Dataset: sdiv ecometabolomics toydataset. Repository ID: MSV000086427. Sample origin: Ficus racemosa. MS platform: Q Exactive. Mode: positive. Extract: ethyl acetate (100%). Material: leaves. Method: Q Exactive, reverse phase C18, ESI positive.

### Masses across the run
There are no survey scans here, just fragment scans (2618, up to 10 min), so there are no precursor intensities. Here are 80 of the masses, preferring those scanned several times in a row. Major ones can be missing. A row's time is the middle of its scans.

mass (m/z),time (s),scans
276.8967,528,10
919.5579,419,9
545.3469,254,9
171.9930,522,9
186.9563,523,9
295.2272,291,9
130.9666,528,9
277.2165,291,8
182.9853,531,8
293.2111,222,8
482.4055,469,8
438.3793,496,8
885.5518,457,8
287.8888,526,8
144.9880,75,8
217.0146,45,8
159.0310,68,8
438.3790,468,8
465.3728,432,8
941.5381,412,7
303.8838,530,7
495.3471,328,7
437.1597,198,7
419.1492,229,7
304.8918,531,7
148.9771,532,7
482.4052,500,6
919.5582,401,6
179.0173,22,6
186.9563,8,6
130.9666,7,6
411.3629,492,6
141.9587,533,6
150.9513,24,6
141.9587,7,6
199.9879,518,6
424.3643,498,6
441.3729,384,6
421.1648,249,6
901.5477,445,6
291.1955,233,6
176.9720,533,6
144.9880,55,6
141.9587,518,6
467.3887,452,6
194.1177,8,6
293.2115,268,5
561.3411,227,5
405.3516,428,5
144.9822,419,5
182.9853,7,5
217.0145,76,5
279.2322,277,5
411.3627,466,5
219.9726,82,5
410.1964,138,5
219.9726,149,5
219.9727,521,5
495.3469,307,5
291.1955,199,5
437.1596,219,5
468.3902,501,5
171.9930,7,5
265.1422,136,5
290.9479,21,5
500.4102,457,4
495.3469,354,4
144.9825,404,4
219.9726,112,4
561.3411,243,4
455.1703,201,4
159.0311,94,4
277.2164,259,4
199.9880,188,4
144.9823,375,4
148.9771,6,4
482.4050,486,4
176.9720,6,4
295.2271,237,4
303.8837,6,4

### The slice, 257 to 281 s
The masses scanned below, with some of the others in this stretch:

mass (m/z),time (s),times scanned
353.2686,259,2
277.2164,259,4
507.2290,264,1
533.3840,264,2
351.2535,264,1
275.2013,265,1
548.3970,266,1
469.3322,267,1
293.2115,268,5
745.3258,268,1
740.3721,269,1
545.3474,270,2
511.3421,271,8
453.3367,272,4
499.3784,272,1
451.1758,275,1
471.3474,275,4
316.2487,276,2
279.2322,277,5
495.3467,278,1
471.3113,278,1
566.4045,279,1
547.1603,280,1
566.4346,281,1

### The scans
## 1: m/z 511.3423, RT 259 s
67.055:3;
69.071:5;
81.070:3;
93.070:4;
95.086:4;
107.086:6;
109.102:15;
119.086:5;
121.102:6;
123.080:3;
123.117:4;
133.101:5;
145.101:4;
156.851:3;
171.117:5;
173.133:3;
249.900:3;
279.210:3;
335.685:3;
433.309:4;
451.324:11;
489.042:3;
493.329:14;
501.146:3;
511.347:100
Ion formula C32H47O5+; adduct and structure open.

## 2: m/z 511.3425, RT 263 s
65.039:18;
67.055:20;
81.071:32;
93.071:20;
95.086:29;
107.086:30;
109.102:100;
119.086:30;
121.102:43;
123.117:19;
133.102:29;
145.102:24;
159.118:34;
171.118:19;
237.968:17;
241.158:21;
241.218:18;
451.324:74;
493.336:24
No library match. Formula candidates: C32H47O5+ 0.89. Mass differences fit C2H4O2 to 451.324. Small ions: 159.118 C12H15+, 119.086 C9H11+, 109.102 C8H13+, 107.086 C8H11+, 81.071 C6H9+.

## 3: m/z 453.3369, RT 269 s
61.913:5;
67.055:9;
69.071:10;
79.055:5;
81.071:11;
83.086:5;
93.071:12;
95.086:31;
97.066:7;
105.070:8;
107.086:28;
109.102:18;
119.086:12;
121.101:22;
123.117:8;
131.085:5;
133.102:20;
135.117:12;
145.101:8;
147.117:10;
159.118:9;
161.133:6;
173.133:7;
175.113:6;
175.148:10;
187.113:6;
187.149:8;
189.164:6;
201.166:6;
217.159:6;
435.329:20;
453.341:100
Fragments: 435.329 C30H43O2+, 107.086 C8H11+, 95.086 C7H11+. Ion formula C30H45O3+; adduct and structure open. Likely class: Prenol lipids.

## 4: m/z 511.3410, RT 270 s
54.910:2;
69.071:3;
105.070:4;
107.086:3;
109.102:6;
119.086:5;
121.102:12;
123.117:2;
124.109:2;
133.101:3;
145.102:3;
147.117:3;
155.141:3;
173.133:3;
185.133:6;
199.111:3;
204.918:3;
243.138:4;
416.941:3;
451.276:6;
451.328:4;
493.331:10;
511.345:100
Ion formula C32H47O5+; adduct and structure open. A better scan would help confirm this.

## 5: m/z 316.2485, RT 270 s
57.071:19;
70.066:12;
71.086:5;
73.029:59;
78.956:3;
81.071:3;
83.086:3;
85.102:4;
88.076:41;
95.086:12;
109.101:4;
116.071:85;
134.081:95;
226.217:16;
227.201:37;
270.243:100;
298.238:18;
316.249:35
Ion formula C17H34NO4+; adduct and structure open.

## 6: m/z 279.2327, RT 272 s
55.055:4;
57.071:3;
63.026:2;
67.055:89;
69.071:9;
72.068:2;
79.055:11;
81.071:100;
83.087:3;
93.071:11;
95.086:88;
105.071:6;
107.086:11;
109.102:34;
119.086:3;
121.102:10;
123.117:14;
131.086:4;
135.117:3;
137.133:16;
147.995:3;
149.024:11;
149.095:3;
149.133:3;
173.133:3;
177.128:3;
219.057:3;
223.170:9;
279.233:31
Ion formula C18H31O2+; adduct and structure open.

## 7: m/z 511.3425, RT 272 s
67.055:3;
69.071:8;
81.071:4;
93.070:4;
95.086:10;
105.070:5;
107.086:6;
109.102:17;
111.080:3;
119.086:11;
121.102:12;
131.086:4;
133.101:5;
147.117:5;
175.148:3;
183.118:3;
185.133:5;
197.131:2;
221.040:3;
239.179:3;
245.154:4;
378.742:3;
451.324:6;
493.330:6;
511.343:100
Ion formula C32H47O5+; adduct and structure open.

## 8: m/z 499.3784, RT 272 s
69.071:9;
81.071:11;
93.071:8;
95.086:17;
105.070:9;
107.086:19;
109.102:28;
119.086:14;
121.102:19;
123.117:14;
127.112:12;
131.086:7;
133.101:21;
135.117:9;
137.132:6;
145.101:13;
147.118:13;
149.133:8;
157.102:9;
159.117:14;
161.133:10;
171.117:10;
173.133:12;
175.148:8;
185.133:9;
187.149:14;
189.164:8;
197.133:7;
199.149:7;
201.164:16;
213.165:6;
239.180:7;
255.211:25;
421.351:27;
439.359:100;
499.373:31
Assigned ions: 439.359 C30H47O2+, 255.211 C19H27+, 201.164 C15H21+, 109.102 C8H13+, 107.086 C8H11+, 95.086 C7H11+. Ion formula C32H51O4+; adduct and structure open.

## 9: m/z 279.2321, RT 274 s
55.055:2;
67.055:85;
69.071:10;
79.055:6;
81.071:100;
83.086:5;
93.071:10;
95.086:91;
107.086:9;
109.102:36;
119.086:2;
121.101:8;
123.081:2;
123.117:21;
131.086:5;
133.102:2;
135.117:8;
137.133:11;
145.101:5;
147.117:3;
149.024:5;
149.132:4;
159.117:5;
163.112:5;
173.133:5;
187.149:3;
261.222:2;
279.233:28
Fragment formulas: 137.133 C10H17+, 123.117 C9H15+, 109.102 C8H13+, 95.086 C7H11+, 81.071 C6H9+, 67.055 C5H7+. Ion formula C18H31O2+; adduct and structure open. Likely class: Fatty Acyls.

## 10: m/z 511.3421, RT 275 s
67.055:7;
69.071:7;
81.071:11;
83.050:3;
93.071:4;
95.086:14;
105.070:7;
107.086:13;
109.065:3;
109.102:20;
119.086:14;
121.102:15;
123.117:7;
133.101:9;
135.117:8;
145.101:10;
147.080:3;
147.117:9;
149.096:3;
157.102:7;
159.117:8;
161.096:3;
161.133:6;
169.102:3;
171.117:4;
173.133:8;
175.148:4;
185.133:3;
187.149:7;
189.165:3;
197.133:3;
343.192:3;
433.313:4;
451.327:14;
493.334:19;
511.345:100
Peaks explained: 493.334 C32H45O4+, 119.086 C9H11+, 109.102 C8H13+, 107.086 C8H11+, 95.086 C7H11+, 81.071 C6H9+. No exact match. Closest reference: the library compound, COC(=O)C1(C)CCC2(C)CCC3(C)C(=C2C1)CC(=O)C1C2(C)CCC(=O)C(C)(C)C2CCC13C ([M+H]+ 483.3469), shifted by +27.9949 (+CO). Formula C32H46O5, [M+H]+. The formula is firmer than the structure.

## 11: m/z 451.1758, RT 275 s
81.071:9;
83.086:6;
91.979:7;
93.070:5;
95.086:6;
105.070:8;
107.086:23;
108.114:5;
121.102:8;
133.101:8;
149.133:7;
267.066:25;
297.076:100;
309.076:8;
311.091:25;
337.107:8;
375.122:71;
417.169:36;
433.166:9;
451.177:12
Tentative composition C26H27O7+.

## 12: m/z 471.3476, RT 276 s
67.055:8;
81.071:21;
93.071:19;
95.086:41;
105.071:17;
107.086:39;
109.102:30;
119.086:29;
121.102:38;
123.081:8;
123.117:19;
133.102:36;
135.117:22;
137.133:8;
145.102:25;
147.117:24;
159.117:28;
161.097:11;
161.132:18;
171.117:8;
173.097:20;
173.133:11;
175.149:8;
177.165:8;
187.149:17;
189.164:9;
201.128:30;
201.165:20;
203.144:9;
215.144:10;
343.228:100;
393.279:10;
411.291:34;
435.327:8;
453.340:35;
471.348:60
Peaks explained: 411.291 C27H39O3+, 343.228 C22H31O3+, 107.086 C8H11+, 95.086 C7H11+. Ion formula C30H47O4+; adduct and structure open.

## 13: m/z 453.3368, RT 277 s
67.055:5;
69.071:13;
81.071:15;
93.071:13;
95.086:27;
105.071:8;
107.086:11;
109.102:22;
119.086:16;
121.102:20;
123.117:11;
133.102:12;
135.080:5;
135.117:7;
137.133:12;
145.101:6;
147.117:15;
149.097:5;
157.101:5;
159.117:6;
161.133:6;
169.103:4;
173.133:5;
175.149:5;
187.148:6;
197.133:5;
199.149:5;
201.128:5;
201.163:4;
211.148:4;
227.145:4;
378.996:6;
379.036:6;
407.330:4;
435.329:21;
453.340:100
Assigned product ions: 435.329 C30H43O2+, 147.117 C11H15+, 119.086 C9H11+, 109.102 C8H13+, 95.086 C7H11+, 81.071 C6H9+. Ion formula C30H45O3+; adduct and structure open.

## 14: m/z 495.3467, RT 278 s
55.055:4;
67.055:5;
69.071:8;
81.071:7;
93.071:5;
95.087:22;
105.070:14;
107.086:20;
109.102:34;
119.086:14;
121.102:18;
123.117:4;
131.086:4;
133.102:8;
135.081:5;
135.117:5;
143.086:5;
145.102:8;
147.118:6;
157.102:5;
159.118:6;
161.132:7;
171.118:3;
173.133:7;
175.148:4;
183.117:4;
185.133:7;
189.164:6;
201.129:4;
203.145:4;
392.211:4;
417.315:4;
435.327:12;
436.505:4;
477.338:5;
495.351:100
Ion formula C32H47O4+; adduct and structure open.

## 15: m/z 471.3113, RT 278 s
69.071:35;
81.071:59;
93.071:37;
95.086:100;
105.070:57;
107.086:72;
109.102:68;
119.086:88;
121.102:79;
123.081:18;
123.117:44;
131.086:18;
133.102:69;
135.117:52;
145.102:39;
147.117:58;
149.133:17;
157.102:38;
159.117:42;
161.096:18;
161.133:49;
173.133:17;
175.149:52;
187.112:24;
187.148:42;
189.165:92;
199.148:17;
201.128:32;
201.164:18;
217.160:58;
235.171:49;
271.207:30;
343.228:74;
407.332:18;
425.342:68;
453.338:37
Tentative composition C29H43O5+.

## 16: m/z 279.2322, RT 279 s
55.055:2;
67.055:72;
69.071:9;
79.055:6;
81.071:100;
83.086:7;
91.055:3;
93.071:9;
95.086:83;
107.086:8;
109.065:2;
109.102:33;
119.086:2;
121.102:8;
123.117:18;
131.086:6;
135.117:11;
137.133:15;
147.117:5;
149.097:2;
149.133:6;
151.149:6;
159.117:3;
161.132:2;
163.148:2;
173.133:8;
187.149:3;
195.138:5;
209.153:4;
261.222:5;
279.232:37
Ion formula C18H31O2+; adduct and structure open.

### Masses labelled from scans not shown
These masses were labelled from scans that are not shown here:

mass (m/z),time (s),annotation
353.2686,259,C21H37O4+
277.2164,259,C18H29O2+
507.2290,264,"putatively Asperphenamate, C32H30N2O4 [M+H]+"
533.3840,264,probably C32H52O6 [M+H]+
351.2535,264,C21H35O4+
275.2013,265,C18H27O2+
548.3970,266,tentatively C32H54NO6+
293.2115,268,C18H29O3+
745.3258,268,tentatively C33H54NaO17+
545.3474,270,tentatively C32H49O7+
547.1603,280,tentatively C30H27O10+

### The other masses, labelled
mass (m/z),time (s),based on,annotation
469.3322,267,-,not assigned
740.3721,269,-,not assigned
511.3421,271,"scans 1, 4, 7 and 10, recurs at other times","probably C32H46O5 [M+H]+ (perhaps background, or a peak's tail)"
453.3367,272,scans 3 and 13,C30H45O3+
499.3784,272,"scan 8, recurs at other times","C32H51O4+ (perhaps background, or a peak's tail)"
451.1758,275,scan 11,tentatively C26H27O7+
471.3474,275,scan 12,C30H47O4+
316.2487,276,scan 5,C17H34NO4+
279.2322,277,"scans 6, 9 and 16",C18H31O2+
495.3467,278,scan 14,C32H47O4+
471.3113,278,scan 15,tentatively C29H43O5+
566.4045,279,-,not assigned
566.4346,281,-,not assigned